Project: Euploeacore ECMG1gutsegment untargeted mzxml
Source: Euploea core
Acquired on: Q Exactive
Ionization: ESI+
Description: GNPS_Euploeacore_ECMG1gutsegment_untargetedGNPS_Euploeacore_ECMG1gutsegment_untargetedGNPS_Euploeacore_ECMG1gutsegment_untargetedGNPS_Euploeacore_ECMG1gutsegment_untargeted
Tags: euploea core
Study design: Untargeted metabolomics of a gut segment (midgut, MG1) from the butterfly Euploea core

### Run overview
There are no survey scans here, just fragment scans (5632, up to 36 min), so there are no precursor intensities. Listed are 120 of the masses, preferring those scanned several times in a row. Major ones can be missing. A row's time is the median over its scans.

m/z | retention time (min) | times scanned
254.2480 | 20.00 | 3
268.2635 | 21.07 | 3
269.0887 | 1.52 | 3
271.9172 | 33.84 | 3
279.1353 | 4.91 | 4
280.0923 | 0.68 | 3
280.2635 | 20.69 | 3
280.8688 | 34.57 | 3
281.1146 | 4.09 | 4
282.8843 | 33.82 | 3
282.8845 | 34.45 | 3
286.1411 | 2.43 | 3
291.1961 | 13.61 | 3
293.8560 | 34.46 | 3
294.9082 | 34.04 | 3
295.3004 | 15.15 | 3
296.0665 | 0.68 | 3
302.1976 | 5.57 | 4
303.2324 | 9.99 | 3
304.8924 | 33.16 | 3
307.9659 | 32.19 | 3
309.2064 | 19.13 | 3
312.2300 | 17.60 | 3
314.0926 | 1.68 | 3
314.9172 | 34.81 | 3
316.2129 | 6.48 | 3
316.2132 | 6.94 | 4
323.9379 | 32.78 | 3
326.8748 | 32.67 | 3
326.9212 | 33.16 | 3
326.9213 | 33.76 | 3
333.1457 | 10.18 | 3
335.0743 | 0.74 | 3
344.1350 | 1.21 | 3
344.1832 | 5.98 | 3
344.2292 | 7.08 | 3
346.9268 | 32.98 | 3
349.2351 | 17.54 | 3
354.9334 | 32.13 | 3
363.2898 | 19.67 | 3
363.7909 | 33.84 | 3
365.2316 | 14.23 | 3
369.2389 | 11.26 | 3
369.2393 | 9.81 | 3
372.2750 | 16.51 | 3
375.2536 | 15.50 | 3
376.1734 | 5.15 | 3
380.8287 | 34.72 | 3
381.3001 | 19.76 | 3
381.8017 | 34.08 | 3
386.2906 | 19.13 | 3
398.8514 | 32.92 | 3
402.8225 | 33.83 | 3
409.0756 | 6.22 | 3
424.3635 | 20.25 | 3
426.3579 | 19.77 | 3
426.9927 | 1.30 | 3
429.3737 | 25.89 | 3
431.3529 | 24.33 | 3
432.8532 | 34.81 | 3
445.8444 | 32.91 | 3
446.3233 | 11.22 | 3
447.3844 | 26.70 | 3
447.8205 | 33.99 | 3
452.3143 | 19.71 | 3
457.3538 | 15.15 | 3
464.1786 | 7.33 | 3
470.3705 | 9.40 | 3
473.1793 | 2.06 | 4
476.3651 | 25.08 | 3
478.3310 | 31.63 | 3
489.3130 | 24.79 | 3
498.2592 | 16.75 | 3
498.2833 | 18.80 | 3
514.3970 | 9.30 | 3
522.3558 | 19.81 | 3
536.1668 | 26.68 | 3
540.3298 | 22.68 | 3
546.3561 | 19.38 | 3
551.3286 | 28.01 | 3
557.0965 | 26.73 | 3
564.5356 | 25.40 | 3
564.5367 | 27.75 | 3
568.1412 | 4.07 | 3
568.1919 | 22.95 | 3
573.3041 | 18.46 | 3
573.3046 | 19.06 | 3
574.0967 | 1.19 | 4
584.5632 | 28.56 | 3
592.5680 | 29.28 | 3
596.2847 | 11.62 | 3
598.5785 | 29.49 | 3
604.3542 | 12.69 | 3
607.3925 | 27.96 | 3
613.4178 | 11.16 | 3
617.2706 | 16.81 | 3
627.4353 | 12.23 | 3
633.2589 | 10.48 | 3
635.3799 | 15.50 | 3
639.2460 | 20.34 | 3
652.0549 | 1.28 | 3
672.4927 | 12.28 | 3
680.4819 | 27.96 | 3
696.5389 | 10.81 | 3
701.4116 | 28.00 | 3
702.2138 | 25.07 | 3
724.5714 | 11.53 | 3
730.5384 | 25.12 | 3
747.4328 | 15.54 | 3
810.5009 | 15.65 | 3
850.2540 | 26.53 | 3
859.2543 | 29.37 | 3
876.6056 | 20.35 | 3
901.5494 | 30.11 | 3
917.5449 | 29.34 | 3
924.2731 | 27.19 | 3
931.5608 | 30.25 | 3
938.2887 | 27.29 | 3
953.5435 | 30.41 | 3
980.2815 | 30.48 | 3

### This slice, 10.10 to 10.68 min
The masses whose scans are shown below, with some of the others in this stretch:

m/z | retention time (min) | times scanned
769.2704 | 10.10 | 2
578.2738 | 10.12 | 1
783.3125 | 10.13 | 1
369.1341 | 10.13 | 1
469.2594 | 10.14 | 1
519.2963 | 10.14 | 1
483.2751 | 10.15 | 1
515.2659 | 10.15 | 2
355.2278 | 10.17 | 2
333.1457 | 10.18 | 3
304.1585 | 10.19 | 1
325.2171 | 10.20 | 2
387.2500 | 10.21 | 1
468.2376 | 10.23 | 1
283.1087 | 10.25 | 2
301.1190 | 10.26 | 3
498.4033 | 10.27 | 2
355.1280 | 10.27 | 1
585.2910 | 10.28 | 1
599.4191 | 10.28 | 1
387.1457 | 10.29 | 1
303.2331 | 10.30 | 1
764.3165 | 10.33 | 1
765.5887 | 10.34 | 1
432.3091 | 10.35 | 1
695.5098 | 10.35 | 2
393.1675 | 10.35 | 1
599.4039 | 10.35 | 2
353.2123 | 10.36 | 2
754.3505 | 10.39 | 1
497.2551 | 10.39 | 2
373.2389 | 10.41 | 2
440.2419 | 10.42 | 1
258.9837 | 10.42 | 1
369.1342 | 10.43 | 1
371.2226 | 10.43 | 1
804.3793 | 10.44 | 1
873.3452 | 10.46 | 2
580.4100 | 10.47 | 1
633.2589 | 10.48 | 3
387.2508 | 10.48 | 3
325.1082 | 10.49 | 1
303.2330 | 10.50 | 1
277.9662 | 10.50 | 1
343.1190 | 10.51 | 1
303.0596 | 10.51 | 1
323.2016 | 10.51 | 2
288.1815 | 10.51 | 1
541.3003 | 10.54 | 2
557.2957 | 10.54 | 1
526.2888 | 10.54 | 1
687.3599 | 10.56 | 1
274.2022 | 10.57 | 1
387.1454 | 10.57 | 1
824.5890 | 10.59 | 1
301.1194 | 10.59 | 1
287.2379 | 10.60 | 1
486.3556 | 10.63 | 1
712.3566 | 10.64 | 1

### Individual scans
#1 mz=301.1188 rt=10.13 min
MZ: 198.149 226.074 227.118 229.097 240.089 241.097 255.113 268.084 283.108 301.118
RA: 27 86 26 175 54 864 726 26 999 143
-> Composition C16H17N2O4+; not identified further.
Assigned peaks: 301.118: C16H17N2O4+ (precursor); 283.108: C16H15N2O3+ (H2O lost); 255.113: C15H15N2O2+ (CH2O2 lost); 241.097: C14H13N2O2+ (C2H4O2 lost); 229.097: C13H13N2O2+ (C3H4O2 lost)

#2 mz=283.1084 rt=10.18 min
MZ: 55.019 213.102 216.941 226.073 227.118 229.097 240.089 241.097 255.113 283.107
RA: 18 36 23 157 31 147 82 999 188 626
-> Composition C16H15N2O3+; not identified further. Another ion of the same compound would help confirm this.
Assigned peaks: 283.107: C16H15N2O3+ (precursor); 255.113: C15H15N2O2+ (CO lost); 241.097: C14H13N2O2+ (C2H2O lost); 229.097: C13H13N2O2+ (C3H2O lost); 226.073: C13H10N2O2+•

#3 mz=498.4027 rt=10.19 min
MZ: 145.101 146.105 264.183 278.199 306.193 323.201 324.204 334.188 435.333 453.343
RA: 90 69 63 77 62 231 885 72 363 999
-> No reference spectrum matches. No formula scored well. By mass alone: 145.101 C11H13+.

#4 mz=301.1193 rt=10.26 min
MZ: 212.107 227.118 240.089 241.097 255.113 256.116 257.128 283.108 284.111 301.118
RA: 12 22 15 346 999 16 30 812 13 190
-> Composition C16H17N2O4+; not identified further.
Assigned peaks: 301.118: C16H17N2O4+ (precursor); 283.108: C16H15N2O3+ (H2O lost); 255.113: C15H15N2O2+ (CH2O2 lost); 241.097: C14H13N2O2+ (C2H4O2 lost)

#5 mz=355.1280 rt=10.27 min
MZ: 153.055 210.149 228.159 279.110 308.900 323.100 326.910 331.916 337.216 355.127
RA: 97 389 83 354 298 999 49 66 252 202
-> Likely formula C17H20N2O5 ([M+Na]+, ion C17H20N2NaO5+). Another ion of the same compound would help confirm this.
Assigned peaks: 355.127: C17H20N2NaO5+ (precursor); 323.100: C16H16N2NaO4+ (CH4O lost); 279.110: C15H16N2NaO2+ (C2H4O3 lost); 153.055: C8H9O3+

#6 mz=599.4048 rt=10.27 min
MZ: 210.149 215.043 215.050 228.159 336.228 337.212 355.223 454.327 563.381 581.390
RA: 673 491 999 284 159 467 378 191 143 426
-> Likely formula C30H54N4O8 ([M+H]+, ion C30H55N4O8+). This scan alone may not settle the call.
Assigned peaks: 581.390: C30H53N4O7+ (H2O lost); 563.381: C30H51N4O6+ (2 H2O lost); 454.327: C24H44N3O5+; 355.223: C18H31N2O5+; 337.212: C18H29N2O4+; 336.228: C18H30N3O3+; 228.159: C12H22NO3+; 215.043: C8H9NO6+•; 210.149: C12H20NO2+

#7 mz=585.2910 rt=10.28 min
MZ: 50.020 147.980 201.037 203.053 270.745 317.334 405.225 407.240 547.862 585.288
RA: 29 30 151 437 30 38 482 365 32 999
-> Likely formula C27H46O12 ([M+Na]+, ion C27H46NaO12+).
Assigned peaks: 585.288: C27H46NaO12+ (precursor); 407.240: C21H36NaO6+; 405.225: C21H34NaO6+; 203.053: C6H12NaO6+; 201.037: C6H10NaO6+

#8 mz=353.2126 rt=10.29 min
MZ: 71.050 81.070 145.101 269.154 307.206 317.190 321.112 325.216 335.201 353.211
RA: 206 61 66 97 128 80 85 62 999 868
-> Composition C23H29O3+; not identified further.
Assigned peaks: 353.211: C23H29O3+ (precursor); 335.201: C23H27O2+ (H2O lost); 325.216: C22H29O2+ (CO lost); 317.190: C23H25O+ (2 H2O lost); 307.206: C22H27O+ (CH2O2 lost); 269.154: C18H21O2+ (C5H8O lost); 145.101: C11H13+; 81.070: C6H9+; 71.050: C4H7O+

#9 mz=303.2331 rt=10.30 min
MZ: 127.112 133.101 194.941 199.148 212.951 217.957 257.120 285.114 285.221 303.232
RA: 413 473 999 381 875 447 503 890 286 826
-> Composition C20H31O2+; not identified further.

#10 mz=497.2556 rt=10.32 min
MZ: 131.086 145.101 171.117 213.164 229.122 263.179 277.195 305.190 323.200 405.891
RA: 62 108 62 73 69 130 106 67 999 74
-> [M+H-2H2O]+ of C29H40O9; a weak lead is calactin, CC1CC(O)C2(O)OC3CC4(C=O)C(CCC5C4CCC4(C)C(C6=CC(=O)OC6)CCC54O)CC3OC2O1 or something close to it.
Candidates for C29H40O9 [M+H-2H2O]+, with the chance of each: calactin, CC1CC(O)C2(O)OC3CC4(C=O)C(CCC5C4CCC4(C)C(C6=CC(=O)OC6)CCC54O)CC3OC2O1 24%; something else 76%
Assigned peaks: 323.200: C22H27O2+; 305.190: C22H25O+; 277.195: C21H25+; 263.179: C20H23+; 229.122: C15H17O2+; 213.164: C16H21+; 171.117: C13H15+; 145.101: C11H13+; 131.086: C10H11+

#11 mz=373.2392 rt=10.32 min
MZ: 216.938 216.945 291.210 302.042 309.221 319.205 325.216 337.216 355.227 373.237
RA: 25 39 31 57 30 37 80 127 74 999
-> Composition C23H33O4+; not identified further.
Assigned peaks: 373.237: C23H33O4+ (precursor); 355.227: C23H31O3+ (H2O lost); 337.216: C23H29O2+ (2 H2O lost); 325.216: C22H29O2+ (CH4O2 lost); 319.205: C23H27O+ (3 H2O lost); 309.221: C22H29O+ (CH2O2 + H2O lost); 291.210: C22H27+

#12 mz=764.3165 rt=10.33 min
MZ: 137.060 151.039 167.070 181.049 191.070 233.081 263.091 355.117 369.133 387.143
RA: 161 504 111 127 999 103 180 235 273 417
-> [M+NH4]+ of C37H46O16; a weak lead is COc1cc(C2OC(c3cc(OC)c(OC(CO)C(O)c4ccc(OC5OC(CO)C(O)C(O)C5O)c(OC)c4)c(OC)c3)C3COCC23)ccc1O or something close to it. Likely class: Lignan glycosides.
Assigned peaks: 387.143: C21H23O7+; 369.133: C21H21O6+; 355.117: C20H19O6+; 263.091: C14H15O5+; 233.081: C13H13O4+; 191.070: C11H11O3+; 181.049: C9H9O4+; 167.070: C9H11O3+; 151.039: C8H7O3+; 137.060: C8H9O2+

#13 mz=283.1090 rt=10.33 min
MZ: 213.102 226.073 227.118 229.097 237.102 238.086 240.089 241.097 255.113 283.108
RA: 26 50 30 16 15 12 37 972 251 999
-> Best ion formula, uncertain: C16H15N2O3+. Another ion of the same compound would help confirm this.
Assigned peaks: 283.108: C16H15N2O3+ (precursor); 255.113: C15H15N2O2+ (CO lost); 241.097: C14H13N2O2+ (C2H2O lost)

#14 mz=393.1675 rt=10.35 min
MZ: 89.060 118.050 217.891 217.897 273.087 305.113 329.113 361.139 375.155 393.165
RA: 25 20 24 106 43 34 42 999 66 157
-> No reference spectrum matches. Tentative formulas, best first: C19H25N2O7+, score 0.16.

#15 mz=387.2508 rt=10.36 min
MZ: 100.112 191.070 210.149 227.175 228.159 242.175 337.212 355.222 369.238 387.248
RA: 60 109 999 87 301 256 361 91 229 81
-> Likely formula C19H34N2O6 ([M+H]+, ion C19H35N2O6+).
Assigned peaks: 387.248: C19H35N2O6+ (precursor); 369.238: C19H33N2O5+ (H2O lost); 355.222: C18H31N2O5+ (CH4O lost); 337.212: C18H29N2O4+; 242.175: C13H24NO3+; 228.159: C12H22NO3+; 227.175: C12H23N2O2+; 210.149: C12H20NO2+; 191.070: C11H11O3+; 100.112: C6H14N+

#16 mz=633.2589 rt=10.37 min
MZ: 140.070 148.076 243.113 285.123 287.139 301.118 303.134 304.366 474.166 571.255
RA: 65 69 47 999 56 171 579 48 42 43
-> Likely formula C33H36N4O9 ([M+H]+, ion C33H37N4O9+). Likely class: Tetrapyrroles and derivatives.
Assigned peaks: 571.255: C32H35N4O6+ (CH2O3 lost); 474.166: C26H24N3O6+; 303.134: C16H19N2O4+; 301.118: C16H17N2O4+; 287.139: C16H19N2O3+; 285.123: C16H17N2O3+; 243.113: C14H15N2O2+; 148.076: C9H10NO+; 140.070: C7H10NO2+

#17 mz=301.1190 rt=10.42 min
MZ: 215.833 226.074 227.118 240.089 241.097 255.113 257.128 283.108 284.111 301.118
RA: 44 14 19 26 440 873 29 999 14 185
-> Composition C16H17N2O4+; not identified further.
Assigned peaks: 301.118: C16H17N2O4+ (precursor); 283.108: C16H15N2O3+ (H2O lost); 255.113: C15H15N2O2+ (CH2O2 lost); 241.097: C14H13N2O2+ (C2H4O2 lost)

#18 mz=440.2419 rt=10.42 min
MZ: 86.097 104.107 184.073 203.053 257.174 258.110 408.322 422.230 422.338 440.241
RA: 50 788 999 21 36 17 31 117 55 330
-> A weak lead: PC 11:0, C19H38NO8P, [M+H]+.
Assigned peaks: 440.241: C19H39NO8P+ (precursor); 422.230: C19H37NO7P+ (H2O lost); 184.073: C5H15NO4P+; 104.107: C5H14NO+; 86.097: C5H12N+

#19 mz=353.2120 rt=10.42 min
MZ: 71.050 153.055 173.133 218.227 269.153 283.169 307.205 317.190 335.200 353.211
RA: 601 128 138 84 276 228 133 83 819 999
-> Composition C23H29O3+; not identified further.
Assigned peaks: 353.211: C23H29O3+ (precursor); 335.200: C23H27O2+ (H2O lost); 317.190: C23H25O+ (2 H2O lost); 307.205: C22H27O+ (CH2O2 lost); 283.169: C19H23O2+ (C4H6O lost); 269.153: C18H21O2+ (C5H8O lost); 173.133: C13H17+; 153.055: C8H9O3+; 71.050: C4H7O+

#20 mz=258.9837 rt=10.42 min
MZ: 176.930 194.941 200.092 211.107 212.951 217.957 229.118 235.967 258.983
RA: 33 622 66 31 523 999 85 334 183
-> Reads as inorganic or metal-containing ion.

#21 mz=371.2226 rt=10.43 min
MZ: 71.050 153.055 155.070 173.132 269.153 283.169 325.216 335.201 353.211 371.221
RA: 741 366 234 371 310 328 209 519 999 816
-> Composition C23H31O4+; not identified further.
Assigned peaks: 371.221: C23H31O4+ (precursor); 353.211: C23H29O3+ (H2O lost); 335.201: C23H27O2+ (2 H2O lost); 325.216: C22H29O2+ (CH2O2 lost); 283.169: C19H23O2+ (C4H8O2 lost); 269.153: C18H21O2+; 173.132: C13H17+; 155.070: C8H11O3+; 153.055: C8H9O3+; 71.050: C4H7O+

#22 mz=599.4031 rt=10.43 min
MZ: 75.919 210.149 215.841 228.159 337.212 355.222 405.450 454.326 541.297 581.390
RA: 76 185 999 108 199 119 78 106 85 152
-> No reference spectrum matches. No formula scored well.

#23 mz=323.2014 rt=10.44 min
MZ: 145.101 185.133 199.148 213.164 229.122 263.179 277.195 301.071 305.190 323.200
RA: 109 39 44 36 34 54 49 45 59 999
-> Composition C22H27O2+; not identified further. May be an in-source fragment.
Assigned peaks: 323.200: C22H27O2+ (precursor); 305.190: C22H25O+ (H2O lost); 277.195: C21H25+ (CH2O2 lost); 263.179: C20H23+ (C2H4O2 lost); 229.122: C15H17O2+ (C7H10 lost); 213.164: C16H21+; 199.148: C15H19+; 185.133: C14H17+; 145.101: C11H13+

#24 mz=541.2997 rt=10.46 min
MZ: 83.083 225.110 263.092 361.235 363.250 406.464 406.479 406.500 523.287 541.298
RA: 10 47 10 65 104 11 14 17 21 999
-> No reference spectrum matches. Tentative formulas, best first: C27H42N4NaO6+, score 0.16. Precursor loses H2O to 523.287, C6H12O6 to 361.235.

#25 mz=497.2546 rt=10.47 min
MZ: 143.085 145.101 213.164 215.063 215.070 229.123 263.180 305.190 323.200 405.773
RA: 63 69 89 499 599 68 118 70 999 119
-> [M+H-2H2O]+ of C29H40O9; best candidate, uncertain: calactin, CC1CC(O)C2(O)OC3CC4(C=O)C(CCC5C4CCC4(C)C(C6=CC(=O)OC6)CCC54O)CC3OC2O1. Likely class: Steroids and steroid derivatives.
Candidates for C29H40O9 [M+H-2H2O]+, with the chance of each: calactin, CC1CC(O)C2(O)OC3CC4(C=O)C(CCC5C4CCC4(C)C(C6=CC(=O)OC6)CCC54O)CC3OC2O1 58%; CC1OC(OC2CCC3(C=O)C(=CCC4C3CCC3(C)C(C5=CC(=O)OC5)CCC43O)C2)C(O)C(O)C1O 6%; CC1CC(O)C2(O)OC3CC4(C=O)C(CCC5C4CCC4(C)C(C6=CCOC6=O)CCC54O)CC3OC2O1 4%; something else 32%
Assigned peaks: 323.200: C22H27O2+; 305.190: C22H25O+; 263.180: C20H23+; 229.123: C15H17O2+; 215.070: C13H11O3+; 213.164: C16H21+; 145.101: C11H13+; 143.085: C11H11+

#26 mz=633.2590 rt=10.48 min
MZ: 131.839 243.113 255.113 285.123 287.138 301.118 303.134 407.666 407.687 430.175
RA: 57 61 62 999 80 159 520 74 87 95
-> Likely formula C33H36N4O9 ([M+H]+, ion C33H37N4O9+). Likely class: Tetrapyrroles and derivatives.
Assigned peaks: 430.175: C25H24N3O4+; 303.134: C16H19N2O4+; 301.118: C16H17N2O4+; 287.138: C16H19N2O3+; 285.123: C16H17N2O3+; 255.113: C15H15N2O2+; 243.113: C14H15N2O2+

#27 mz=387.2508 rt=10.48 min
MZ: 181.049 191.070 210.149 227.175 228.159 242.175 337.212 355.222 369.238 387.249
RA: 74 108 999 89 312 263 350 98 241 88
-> Likely formula C19H34N2O6 ([M+H]+, ion C19H35N2O6+).
Assigned peaks: 387.249: C19H35N2O6+ (precursor); 369.238: C19H33N2O5+ (H2O lost); 355.222: C18H31N2O5+ (CH4O lost); 337.212: C18H29N2O4+; 242.175: C13H24NO3+; 228.159: C12H22NO3+; 227.175: C12H23N2O2+; 210.149: C12H20NO2+; 191.070: C11H11O3+; 181.049: C9H9O4+

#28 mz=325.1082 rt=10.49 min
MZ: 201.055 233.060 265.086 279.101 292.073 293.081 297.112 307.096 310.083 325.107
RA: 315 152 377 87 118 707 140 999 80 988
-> Composition C19H17O5+; not identified further.
Assigned peaks: 325.107: C19H17O5+ (precursor); 307.096: C19H15O4+ (H2O lost); 297.112: C18H17O4+ (CO lost); 293.081: C18H13O4+ (CH4O lost); 292.073: C18H12O4+•; 279.101: C18H15O3+ (CH2O2 lost); 265.086: C17H13O3+ (C2H4O2 lost); 233.060: C16H9O2+ (C3H8O3 lost); 201.055: C12H9O3+

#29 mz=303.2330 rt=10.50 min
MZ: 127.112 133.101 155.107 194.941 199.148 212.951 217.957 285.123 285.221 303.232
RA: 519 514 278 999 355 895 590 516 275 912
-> Composition C20H31O2+; not identified further.
Assigned peaks: 303.232: C20H31O2+ (precursor); 285.221: C20H29O+ (H2O lost); 199.148: C15H19+; 155.107: C9H15O2+; 133.101: C10H13+; 127.112: C8H15O+

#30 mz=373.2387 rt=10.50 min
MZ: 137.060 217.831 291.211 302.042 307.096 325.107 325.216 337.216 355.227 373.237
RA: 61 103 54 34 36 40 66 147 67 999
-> Composition C23H33O4+; not identified further. Likely class: Steroids and steroid derivatives.
Assigned peaks: 373.237: C23H33O4+ (precursor); 355.227: C23H31O3+ (H2O lost); 337.216: C23H29O2+ (2 H2O lost); 325.216: C22H29O2+ (CH4O2 lost); 291.211: C22H27+; 137.060: C8H9O2+

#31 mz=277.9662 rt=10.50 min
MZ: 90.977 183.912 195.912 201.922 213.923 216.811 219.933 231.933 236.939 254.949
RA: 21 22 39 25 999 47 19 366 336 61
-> Reads as inorganic or metal-containing ion.

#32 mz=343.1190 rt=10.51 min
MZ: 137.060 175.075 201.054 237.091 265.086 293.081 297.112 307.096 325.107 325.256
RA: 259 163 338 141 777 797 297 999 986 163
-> Composition C19H19O6+; not identified further.
Assigned peaks: 325.107: C19H17O5+ (H2O lost); 307.096: C19H15O4+ (2 H2O lost); 297.112: C18H17O4+ (CH2O2 lost); 293.081: C18H13O4+; 265.086: C17H13O3+ (C2H6O3 lost); 237.091: C16H13O2+; 201.054: C12H9O3+; 175.075: C11H11O2+; 137.060: C8H9O2+

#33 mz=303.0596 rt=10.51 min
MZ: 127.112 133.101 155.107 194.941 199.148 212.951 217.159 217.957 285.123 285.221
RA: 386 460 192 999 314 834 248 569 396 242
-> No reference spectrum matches. No formula scored well.

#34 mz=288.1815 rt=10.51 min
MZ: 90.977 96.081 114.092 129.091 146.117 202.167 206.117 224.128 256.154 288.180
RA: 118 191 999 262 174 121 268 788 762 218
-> Likely formula C14H25NO5 ([M+H]+, ion C14H26NO5+). Likely class: Fatty Acyls.
Candidates for C14H25NO5 [M+H]+, with the chance of each: COC(=O)CCCCCNC(=O)CCCCCC(=O)O (in silico) 10%; COC(=O)CCCCCNC(=O)CCCCC(=O)OC (in silico) 5%; something else 85%
Assigned peaks: 288.180: C14H26NO5+ (precursor); 256.154: C13H22NO4+ (CH4O lost); 224.128: C12H18NO3+; 206.117: C12H16NO2+; 146.117: C7H16NO2+; 129.091: C7H13O2+; 114.092: C6H12NO+; 96.081: C6H10N+

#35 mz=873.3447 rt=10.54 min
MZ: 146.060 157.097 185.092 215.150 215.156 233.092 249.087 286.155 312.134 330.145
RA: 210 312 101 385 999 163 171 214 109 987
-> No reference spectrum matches. No formula scored well.

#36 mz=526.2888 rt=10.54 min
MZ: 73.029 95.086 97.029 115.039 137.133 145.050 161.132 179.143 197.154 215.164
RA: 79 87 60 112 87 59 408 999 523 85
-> Likely formula C23H40O12 ([M+NH4]+, ion C23H44NO12+). Likely class: Fatty Acyls.
Assigned peaks: 215.164: C12H23O3+; 197.154: C12H21O2+; 179.143: C12H19O+; 161.132: C12H17+; 145.050: C6H9O4+; 137.133: C10H17+; 115.039: C5H7O3+; 97.029: C5H5O2+; 95.086: C7H11+; 73.029: C3H5O2+

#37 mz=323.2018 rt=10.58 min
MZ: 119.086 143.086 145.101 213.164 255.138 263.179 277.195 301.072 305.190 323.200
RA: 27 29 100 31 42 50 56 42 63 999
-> Composition C22H27O2+; not identified further.
Assigned peaks: 323.200: C22H27O2+ (precursor); 305.190: C22H25O+ (H2O lost); 277.195: C21H25+ (CH2O2 lost); 263.179: C20H23+ (C2H4O2 lost); 255.138: C17H19O2+ (C5H8 lost); 213.164: C16H21+; 145.101: C11H13+; 143.086: C11H11+; 119.086: C9H11+

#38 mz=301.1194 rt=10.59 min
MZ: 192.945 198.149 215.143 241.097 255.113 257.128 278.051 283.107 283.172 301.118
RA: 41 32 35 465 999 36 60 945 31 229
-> Likely formula C16H16N2O4 ([M+H]+, ion C16H17N2O4+).
Candidates for C16H16N2O4 [M+H]+, with the chance of each: C=CC1=C(C)C(=CC2=C(C)C(=CCC(=O)O)C(=O)N2)NC1=O (in silico) 5%; C=CC1=C(C)C(=O)NC1=CC1=C(C)C(=CCC(=O)O)C(=O)N1 (in silico) 5%; something else 90%
Assigned peaks: 301.118: C16H17N2O4+ (precursor); 283.107: C16H15N2O3+ (H2O lost); 255.113: C15H15N2O2+ (CH2O2 lost); 241.097: C14H13N2O2+ (C2H4O2 lost)

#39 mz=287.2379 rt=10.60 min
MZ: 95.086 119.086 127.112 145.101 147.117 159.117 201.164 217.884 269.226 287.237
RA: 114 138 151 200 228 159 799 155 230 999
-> Composition C20H31O+; not identified further.
Candidates, with the chance of each: C=CC(C)(O)CCC1(C)C(C)=CCC2(C)C(C)=CC=CC21 as [M+H]+ 5%; C=C1CCC(C(C)CCC(=O)C(C)C)C(O)C2C(C)=CCC12 as [M+H-H2O]+ 4%; C=CC(C)(O)CCc1cc2c(c(C)c1C)CCCC2(C)C as [M+H]+ 4%; something else 87%
Assigned peaks: 287.237: C20H31O+ (precursor); 269.226: C20H29+ (H2O lost); 201.164: C15H21+ (C5H10O lost); 159.117: C12H15+; 147.117: C11H15+; 145.101: C11H13+; 127.112: C8H15O+; 119.086: C9H11+; 95.086: C7H11+

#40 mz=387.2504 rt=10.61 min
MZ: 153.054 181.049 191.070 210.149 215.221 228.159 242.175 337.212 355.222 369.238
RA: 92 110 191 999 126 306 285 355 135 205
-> Likely formula C19H34N2O6 ([M+H]+, ion C19H35N2O6+).
Assigned peaks: 369.238: C19H33N2O5+ (H2O lost); 355.222: C18H31N2O5+ (CH4O lost); 337.212: C18H29N2O4+; 242.175: C13H24NO3+; 228.159: C12H22NO3+; 210.149: C12H20NO2+; 191.070: C11H11O3+; 181.049: C9H9O4+; 153.054: C8H9O3+

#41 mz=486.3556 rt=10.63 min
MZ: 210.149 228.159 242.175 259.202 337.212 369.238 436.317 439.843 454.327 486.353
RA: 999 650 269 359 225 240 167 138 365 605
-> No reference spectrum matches. Tentative formulas, best first: C25H48N3O6+, score 0.21.

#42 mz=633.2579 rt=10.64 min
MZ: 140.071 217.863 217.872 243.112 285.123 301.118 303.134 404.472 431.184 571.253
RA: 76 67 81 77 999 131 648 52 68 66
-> Likely formula C33H36N4O9 ([M+H]+, ion C33H37N4O9+). Likely class: Tetrapyrroles and derivatives.
Assigned peaks: 303.134: C16H19N2O4+; 301.118: C16H17N2O4+; 285.123: C16H17N2O3+; 243.112: C14H15N2O2+; 140.071: C7H10NO2+

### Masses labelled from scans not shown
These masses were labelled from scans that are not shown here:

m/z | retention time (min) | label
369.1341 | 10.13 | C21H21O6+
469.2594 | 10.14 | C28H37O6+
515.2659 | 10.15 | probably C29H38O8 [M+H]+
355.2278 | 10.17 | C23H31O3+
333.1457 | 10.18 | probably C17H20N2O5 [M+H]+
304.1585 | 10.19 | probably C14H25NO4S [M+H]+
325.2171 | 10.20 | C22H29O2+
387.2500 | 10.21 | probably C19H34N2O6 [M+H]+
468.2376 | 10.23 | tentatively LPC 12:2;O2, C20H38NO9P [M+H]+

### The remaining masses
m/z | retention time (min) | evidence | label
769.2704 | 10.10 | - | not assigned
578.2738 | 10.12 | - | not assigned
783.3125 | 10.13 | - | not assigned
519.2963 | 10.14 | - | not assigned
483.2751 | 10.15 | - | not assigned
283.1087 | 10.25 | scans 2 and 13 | probably C16H15N2O3+
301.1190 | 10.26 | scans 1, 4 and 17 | C16H17N2O4+
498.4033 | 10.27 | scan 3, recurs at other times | not assigned (perhaps background, or a peak's tail)
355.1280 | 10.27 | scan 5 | probably C17H20N2O5 [M+Na]+
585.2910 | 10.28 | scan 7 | probably C27H46O12 [M+Na]+
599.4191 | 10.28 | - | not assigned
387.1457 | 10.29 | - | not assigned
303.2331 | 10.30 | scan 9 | probably C20H31O2+
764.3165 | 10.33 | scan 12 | tentatively COc1cc(C2OC(c3cc(OC)c(OC(CO)C(O)c4ccc(OC5OC(CO)C(O)C(O)C5O)c(OC)c4)c(OC)c3)C3COCC23)ccc1O or an isomer, C37H46O16 [M+NH4]+
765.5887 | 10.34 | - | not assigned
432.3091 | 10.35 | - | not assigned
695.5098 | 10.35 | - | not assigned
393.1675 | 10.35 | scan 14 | not assigned
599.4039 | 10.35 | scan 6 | probably C30H54N4O8 [M+H]+
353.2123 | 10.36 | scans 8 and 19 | C23H29O3+
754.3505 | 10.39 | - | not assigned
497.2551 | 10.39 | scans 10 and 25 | tentatively calactin or an isomer, C29H40O9 [M+H-2H2O]+
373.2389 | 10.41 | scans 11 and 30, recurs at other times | C23H33O4+ (perhaps background, or a peak's tail)
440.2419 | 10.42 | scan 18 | tentatively PC 11:0, C19H38NO8P [M+H]+
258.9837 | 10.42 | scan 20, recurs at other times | probably an inorganic or metal-containing ion (perhaps background, or a peak's tail)
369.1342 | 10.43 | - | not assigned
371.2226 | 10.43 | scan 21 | C23H31O4+
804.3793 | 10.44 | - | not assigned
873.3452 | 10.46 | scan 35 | not assigned
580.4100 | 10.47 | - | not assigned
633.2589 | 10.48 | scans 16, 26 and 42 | probably C33H36N4O9 [M+H]+
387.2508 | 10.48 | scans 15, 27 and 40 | probably C19H34N2O6 [M+H]+
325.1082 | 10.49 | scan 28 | C19H17O5+
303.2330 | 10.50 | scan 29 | C20H31O2+
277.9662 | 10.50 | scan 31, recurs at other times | probably an inorganic or metal-containing ion (perhaps background, or a peak's tail)
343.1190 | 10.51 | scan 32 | C19H19O6+
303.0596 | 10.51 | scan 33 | not assigned
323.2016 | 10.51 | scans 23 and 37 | C22H27O2+
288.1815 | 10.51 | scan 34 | probably C14H25NO5 [M+H]+
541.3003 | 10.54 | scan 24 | not assigned
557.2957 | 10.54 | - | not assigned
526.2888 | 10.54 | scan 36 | probably C23H40O12 [M+NH4]+
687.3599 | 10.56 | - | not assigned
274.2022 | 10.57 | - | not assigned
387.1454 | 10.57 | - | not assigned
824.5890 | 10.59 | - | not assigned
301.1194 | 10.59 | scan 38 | probably C16H16N2O4 [M+H]+
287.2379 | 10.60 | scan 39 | C20H31O+
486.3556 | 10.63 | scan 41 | not assigned
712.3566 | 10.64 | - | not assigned